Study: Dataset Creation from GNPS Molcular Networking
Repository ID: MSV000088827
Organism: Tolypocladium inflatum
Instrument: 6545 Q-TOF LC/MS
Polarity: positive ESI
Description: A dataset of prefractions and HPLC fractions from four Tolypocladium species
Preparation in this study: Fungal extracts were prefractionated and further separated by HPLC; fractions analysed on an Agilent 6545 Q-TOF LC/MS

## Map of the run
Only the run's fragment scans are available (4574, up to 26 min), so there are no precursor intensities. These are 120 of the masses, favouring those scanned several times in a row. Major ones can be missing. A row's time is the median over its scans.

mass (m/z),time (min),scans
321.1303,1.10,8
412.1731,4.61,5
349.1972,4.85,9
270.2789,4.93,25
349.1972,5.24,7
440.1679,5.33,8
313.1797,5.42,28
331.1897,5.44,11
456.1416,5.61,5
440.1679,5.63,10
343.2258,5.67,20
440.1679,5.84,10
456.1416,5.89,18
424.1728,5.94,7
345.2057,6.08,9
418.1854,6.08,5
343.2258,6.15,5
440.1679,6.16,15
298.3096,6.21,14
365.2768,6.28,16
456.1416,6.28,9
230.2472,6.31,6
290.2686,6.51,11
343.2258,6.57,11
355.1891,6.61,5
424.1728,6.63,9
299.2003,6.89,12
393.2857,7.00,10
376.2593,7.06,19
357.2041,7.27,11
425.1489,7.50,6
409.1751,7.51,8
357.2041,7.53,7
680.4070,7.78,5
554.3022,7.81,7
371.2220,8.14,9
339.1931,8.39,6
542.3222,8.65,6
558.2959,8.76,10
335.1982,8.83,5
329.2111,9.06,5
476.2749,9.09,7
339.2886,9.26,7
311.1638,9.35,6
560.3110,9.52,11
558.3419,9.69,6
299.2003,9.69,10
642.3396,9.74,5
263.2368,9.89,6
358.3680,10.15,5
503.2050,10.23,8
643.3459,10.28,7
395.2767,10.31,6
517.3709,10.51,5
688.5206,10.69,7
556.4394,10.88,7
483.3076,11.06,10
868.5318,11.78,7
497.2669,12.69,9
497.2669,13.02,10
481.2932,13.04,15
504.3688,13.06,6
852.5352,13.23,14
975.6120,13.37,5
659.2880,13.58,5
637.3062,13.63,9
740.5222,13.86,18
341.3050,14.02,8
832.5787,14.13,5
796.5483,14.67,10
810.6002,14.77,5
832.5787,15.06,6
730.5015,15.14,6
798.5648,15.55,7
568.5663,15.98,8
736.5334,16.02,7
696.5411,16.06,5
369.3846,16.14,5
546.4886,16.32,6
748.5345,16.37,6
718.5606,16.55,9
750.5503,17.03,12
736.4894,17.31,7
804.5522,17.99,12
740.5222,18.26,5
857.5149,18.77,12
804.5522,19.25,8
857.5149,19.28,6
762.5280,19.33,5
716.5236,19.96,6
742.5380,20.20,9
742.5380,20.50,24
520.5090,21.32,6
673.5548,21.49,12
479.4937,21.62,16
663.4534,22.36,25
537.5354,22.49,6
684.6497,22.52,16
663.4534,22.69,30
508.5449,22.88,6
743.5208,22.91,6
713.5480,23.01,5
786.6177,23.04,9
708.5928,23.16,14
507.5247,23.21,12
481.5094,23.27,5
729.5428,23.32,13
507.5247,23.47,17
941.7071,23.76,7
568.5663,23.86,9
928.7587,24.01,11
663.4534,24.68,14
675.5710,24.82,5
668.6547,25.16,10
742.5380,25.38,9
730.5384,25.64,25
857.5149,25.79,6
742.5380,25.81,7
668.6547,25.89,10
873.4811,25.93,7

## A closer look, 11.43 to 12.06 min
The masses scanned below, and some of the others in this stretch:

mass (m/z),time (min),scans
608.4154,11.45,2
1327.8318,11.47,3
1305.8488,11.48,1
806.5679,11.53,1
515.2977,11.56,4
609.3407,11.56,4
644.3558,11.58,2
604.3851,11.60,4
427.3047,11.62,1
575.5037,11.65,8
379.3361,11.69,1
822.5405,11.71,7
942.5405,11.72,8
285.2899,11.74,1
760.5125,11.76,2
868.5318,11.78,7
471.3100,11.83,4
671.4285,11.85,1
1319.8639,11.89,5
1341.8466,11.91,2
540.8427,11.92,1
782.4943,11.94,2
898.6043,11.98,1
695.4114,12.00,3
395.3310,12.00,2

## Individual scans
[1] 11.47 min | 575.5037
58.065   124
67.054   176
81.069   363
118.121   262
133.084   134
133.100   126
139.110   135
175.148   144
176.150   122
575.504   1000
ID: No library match. No formula scored well. Small ions: 67.054 C5H7+, 58.065 C3H8N+.

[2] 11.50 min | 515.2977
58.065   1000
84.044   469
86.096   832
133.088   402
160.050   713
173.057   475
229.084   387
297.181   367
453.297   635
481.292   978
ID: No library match. No formula scored well. Small ions: 86.096 C5H12N+, 58.065 C3H8N+.

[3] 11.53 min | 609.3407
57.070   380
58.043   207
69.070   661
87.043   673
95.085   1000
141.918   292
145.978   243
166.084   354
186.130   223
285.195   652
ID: Tentatively Cc1cc(CCC(=O)OCCOCCOCCOC(=O)CCc2cc(C)c(O)c(C(C)(C)C)c2)cc(C(C)(C)C)c1O (C34H50O8, [M+Na]+). (p = 0.62) Likely class: Benzene and substituted derivatives. This ion alone may not settle the call.

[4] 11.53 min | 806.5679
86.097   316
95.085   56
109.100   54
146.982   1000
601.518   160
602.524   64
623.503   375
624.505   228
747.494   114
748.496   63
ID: Best ion formula, uncertain: C44H82NNaO8P+. (p = 0.88) Likely class: Glycerophospholipids.

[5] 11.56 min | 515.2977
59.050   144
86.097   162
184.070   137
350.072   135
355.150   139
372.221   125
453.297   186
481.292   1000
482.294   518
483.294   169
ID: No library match. No formula scored well. Small ions: 86.097 C5H12N+.

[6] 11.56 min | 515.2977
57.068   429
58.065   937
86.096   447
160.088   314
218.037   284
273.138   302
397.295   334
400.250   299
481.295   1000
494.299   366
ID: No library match. No formula scored well. Small ions: 58.065 C3H8N+.

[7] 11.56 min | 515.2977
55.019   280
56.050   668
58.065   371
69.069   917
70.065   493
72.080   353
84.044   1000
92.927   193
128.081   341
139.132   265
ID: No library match. No formula scored well. Small ions: 84.044 C4H6NO+, 58.065 C3H8N+.

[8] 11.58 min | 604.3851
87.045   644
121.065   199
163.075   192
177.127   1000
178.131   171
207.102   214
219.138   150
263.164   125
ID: Elutes with scan 3, and the two masses fit one molecule, C34H50O8, as [M+Na]+ there and [M+NH4]+ here. Fragment formulas: 177.127 C12H17O+, 87.045 C4H7O2+. Likely Cc1cc(CCC(=O)OCCOCCOCCOC(=O)CCc2cc(C)c(O)c(C(C)(C)C)c2)cc(C(C)(C)C)c1O (C34H50O8, [M+NH4]+). (p = 0.84).
Candidates for C34H50O8 [M+NH4]+, with the chance of each:
  84% Cc1cc(CCC(=O)OCCOCCOCCOC(=O)CCc2cc(C)c(O)c(C(C)(C)C)c2)cc(C(C)(C)C)c1O
  16% none of these

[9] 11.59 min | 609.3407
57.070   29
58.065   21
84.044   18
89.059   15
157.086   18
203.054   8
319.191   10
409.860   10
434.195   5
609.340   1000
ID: Comes out with scan 8, and the two masses fit one molecule, C34H50O8, as [M+NH4]+ there and [M+Na]+ here. Tentatively Cc1cc(CCC(=O)OCCOCCOCCOC(=O)CCc2cc(C)c(O)c(C(C)(C)C)c2)cc(C(C)(C)C)c1O (C34H50O8, [M+Na]+). This ion alone may not settle the call. (p = 0.69)

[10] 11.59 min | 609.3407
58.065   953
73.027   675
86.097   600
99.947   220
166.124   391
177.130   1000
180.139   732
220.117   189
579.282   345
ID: Comes out with scan 8, and the two masses fit one molecule, C34H50O8, as [M+NH4]+ there and [M+Na]+ here. Without that clue: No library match. No formula scored well. Small ions: 86.097 C5H12N+, 58.065 C3H8N+.

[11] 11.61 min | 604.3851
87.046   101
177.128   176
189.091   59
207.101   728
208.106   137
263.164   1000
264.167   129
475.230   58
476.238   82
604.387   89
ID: Appears at about the same time as scan 3, and together they fit one molecule, C34H50O8, as [M+Na]+ there and [M+NH4]+ here. Peaks explained: 263.164 C16H23O3+, 207.101 C12H15O3+, 189.091 C12H13O2+, 177.128 C12H17O+. Likely Cc1cc(CCC(=O)OCCOCCOCCOC(=O)CCc2cc(C)c(O)c(C(C)(C)C)c2)cc(C(C)(C)C)c1O (C34H50O8, [M+NH4]+). (p = 0.73).
Candidates for C34H50O8 [M+NH4]+, with the chance of each:
  73% Cc1cc(CCC(=O)OCCOCCOCCOC(=O)CCc2cc(C)c(O)c(C(C)(C)C)c2)cc(C(C)(C)C)c1O
  5% Cc1cc(O)c(C(C)(C)C)cc1CCC(=O)OCCOCCOCCOC(=O)CCc1cc(C(C)(C)C)c(O)cc1C
  22% none of these

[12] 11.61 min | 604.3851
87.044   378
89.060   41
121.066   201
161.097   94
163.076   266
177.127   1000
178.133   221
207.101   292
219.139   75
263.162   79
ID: Elutes with scan 3, and the two masses fit one molecule, C34H50O8, as [M+Na]+ there and [M+NH4]+ here. Assigned ions: 207.101 C12H15O3+, 177.127 C12H17O+, 163.076 C10H11O2+, 161.097 C11H13O+, 121.066 C8H9O+, 87.044 C4H7O2+. Likely Cc1cc(CCC(=O)OCCOCCOCCOC(=O)CCc2cc(C)c(O)c(C(C)(C)C)c2)cc(C(C)(C)C)c1O (C34H50O8, [M+NH4]+). (p = 0.83). Likely class: Benzene and substituted derivatives.
Candidates for C34H50O8 [M+NH4]+, with the chance of each:
  83% Cc1cc(CCC(=O)OCCOCCOCCOC(=O)CCc2cc(C)c(O)c(C(C)(C)C)c2)cc(C(C)(C)C)c1O
  17% none of these

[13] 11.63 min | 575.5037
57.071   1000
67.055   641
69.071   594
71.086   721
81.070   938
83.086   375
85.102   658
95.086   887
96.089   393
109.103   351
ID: Peaks explained: 95.086 C7H11+, 85.102 C6H13+, 81.070 C6H9+, 71.086 C5H11+, 67.055 C5H7+, 57.071 C4H9+. Likely formula C37H68O5 ([M+H-H2O]+, ion C37H67O4+). (p = 0.89) Likely class: Glycerolipids.

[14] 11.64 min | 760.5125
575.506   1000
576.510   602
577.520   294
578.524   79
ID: Fragment formulas: 577.520 C37H69O4+, 576.510 C33H71NO4P+. [M+H]+ of PS 34:2, C40H74NO10P (rule-based lipid annotation).

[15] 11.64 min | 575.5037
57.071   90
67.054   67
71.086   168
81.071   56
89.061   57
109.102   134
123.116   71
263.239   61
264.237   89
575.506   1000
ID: Peaks explained: 109.102 C8H13+, 71.086 C5H11+. Best ion formula, uncertain: C37H67O4+. (p = 0.63)

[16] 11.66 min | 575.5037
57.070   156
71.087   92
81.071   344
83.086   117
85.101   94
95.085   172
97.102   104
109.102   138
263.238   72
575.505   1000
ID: Fragment formulas: 95.085 C7H11+, 81.071 C6H9+. Composition C37H67O4+; not identified further. (p = 0.98)

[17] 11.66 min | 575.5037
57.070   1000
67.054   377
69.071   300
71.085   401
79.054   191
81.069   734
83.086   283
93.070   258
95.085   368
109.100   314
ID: Fragments: 81.069 C6H9+, 71.085 C5H11+, 57.070 C4H9+. Composition C37H67O4+; not identified further. (p = 1.00)

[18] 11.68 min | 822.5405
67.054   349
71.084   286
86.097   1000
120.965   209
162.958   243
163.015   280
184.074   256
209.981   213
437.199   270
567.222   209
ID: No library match. No formula scored well. Small ions: 86.097 C5H12N+, 67.054 C5H7+.

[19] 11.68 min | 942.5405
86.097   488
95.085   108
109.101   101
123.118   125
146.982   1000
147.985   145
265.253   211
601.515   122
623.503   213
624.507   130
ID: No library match. No formula scored well. Small ions: 109.101 C8H13+, 86.097 C5H12N+.

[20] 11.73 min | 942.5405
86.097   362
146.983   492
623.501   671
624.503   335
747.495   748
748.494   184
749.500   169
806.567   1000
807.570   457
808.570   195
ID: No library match. No formula scored well. Small ions: 86.097 C5H12N+.

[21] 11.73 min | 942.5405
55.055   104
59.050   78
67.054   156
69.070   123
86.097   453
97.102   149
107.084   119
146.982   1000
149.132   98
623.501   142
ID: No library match. No formula scored well. Small ions: 67.054 C5H7+.

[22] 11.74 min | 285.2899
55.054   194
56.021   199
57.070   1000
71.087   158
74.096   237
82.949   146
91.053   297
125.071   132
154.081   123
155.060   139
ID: Best ion formula, uncertain: C17H37N2O+. The call may need more than this one scan. (p = 0.81)

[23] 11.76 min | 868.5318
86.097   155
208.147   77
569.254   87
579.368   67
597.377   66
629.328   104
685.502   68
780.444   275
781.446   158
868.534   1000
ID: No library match. No formula scored well. Small ions: 86.097 C5H12N+.

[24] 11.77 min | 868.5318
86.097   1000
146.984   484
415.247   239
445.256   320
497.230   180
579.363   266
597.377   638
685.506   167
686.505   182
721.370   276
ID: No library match. No formula scored well.

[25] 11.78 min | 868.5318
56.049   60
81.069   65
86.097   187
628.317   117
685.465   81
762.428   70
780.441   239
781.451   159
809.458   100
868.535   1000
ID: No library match. No formula scored well. Precursor loses C3H9N to 809.458. Small ions: 86.097 C5H12N+.

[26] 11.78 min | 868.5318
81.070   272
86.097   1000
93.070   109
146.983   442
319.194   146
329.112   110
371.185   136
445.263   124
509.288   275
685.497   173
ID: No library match. No formula scored well. Small ions: 93.070 C7H9+, 86.097 C5H12N+, 81.070 C6H9+.

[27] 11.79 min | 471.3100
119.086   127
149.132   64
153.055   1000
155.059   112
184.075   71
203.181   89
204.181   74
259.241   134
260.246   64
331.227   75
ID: Assigned ions: 331.227 C21H31O3+, 153.055 C8H9O3+, 119.086 C9H11+. Likely formula C29H42O5 ([M+H]+, ion C29H43O5+). (p = 0.81).
Candidates for C29H42O5 [M+H]+, with the chance of each:
  14% Sesquicillin A, C=C1CCC2C(C)(CCC=C(C)C)C(OC(C)=O)CCC2(C)C1Cc1c(O)c(C)c(C)oc1=O
  86% none of these

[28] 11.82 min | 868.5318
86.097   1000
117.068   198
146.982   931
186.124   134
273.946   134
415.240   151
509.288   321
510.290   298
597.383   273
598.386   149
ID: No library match. No formula scored well. Small ions: 86.097 C5H12N+.

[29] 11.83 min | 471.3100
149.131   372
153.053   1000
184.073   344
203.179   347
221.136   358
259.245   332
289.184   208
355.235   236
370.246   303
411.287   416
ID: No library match. No formula scored well.

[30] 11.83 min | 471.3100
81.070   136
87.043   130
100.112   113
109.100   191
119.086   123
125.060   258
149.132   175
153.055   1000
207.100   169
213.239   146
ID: Best ion formula, uncertain: C29H43O5+. A better scan would help confirm this. (p = 0.80).
Candidates for C29H42O5 [M+H]+, with the chance of each:
  10% Sesquicillin A, C=C1CCC2C(C)(CCC=C(C)C)C(OC(C)=O)CCC2(C)C1Cc1c(O)c(C)c(C)oc1=O
  90% none of these

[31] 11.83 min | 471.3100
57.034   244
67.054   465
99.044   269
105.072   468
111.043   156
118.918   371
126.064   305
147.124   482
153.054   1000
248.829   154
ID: Best ion formula, uncertain: C29H43O5+. A better scan would help confirm this.

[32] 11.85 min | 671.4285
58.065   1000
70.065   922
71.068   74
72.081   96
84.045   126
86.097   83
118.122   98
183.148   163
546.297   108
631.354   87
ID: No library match. No formula scored well. Small ions: 118.122 C6H16NO+, 84.045 C4H6NO+, 72.081 C4H10N+, 70.065 C4H8N+, 58.065 C3H8N+.

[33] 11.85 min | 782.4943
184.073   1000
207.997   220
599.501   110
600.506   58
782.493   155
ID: Composition C40H74NNaO10P+; not identified further. (p = 0.98) Likely class: Glycerophospholipids. This ion alone may not settle the call.

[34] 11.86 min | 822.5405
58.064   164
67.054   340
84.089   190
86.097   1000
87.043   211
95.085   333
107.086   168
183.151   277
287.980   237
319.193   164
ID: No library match. No formula scored well. Small ions: 107.086 C8H11+, 67.054 C5H7+.

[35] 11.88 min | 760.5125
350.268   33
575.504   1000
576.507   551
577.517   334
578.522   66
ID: PS 34:2, C40H74NO10P, [M+H]+; phosphatidylserine by its class-specific fragments. Sum composition; the individual chains are not resolved.

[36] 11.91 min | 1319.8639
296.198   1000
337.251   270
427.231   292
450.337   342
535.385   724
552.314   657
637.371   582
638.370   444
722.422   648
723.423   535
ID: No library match. No formula scored well.

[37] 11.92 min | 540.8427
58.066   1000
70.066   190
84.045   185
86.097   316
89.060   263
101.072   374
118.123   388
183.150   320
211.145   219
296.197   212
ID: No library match. No formula scored well. Small ions: 118.123 C6H16NO+, 89.060 C4H9O2+, 86.097 C5H12N+, 70.066 C4H8N+.

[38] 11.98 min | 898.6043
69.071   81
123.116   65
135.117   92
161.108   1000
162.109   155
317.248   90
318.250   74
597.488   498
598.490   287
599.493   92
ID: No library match. No formula scored well. Small ions: 161.108 C10H13N2+, 135.117 C10H15+.

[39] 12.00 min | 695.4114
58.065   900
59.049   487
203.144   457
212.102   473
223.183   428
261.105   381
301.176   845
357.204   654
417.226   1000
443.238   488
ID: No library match. No formula scored well. Small ions: 59.049 C3H7O+, 58.065 C3H8N+.

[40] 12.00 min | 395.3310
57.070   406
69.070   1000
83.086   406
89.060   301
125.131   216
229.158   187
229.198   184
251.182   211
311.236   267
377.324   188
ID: Assigned product ions: 69.070 C5H9+, 57.070 C4H9+. Best ion formula, uncertain: C28H43O+.

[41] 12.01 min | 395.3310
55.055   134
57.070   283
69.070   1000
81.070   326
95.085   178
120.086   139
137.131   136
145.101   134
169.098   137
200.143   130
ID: Peaks explained: 145.101 C11H13+, 95.085 C7H11+, 81.070 C6H9+, 69.070 C5H9+, 57.070 C4H9+, 55.055 C4H7+. Best ion formula, uncertain: C28H43O+. (p = 0.84)

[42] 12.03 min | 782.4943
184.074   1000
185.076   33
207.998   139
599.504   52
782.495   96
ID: Assigned product ions: 599.504 C39H67O4+, 184.074 C5H15NO4P+. Best ion formula, uncertain: C42H73NO10P+. (p = 0.56)

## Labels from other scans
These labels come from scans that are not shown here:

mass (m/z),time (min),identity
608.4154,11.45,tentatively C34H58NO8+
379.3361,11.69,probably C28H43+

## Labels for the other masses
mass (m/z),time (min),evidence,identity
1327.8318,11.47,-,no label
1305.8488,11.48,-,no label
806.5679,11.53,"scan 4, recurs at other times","tentatively C44H82NNaO8P+ (perhaps background, or a peak's tail)"
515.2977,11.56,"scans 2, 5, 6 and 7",no label
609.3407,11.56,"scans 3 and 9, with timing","probably [M+Na]+ of the molecule that gives 604.3851 (C34H50O8), usually a lab contaminant"
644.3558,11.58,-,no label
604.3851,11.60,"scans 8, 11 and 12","likely Cc1cc(CCC(=O)OCCOCCOCCOC(=O)CCc2cc(C)c(O)c(C(C)(C)C)c2)cc(C(C)(C)C)c1O, C34H50O8 [M+NH4]+, usually a lab contaminant"
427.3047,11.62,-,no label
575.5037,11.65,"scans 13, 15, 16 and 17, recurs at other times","probably C37H68O5 [M+H-H2O]+ (perhaps background, or a peak's tail)"
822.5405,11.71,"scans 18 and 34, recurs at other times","no label (perhaps background, or a peak's tail)"
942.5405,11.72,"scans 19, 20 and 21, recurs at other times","no label (perhaps background, or a peak's tail)"
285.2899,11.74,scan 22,tentatively C17H37N2O+
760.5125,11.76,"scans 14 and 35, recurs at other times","PS 34:2, C40H74NO10P [M+H]+ (perhaps background, or a peak's tail)"
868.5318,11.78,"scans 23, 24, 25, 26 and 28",no label
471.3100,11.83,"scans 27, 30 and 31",probably C29H42O5 [M+H]+
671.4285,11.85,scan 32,no label
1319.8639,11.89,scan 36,no label
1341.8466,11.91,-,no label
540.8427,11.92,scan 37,no label
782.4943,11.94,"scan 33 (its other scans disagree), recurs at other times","probably C40H74NNaO10P+ (perhaps background, or a peak's tail)"
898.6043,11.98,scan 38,no label
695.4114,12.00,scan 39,no label
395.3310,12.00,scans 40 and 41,tentatively C28H43O+

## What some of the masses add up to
- At 11.60 min, 2 masses probably come from one molecule, likely Cc1cc(CCC(=O)OCCOCCOCCOC(=O)CCc2cc(C)c(O)c(C(C)(C)C)c2)cc(C(C)(C)C)c1O (C34H50O8), usually a lab contaminant: 604.3851 [M+NH4]+ and 609.3407 [M+Na]+.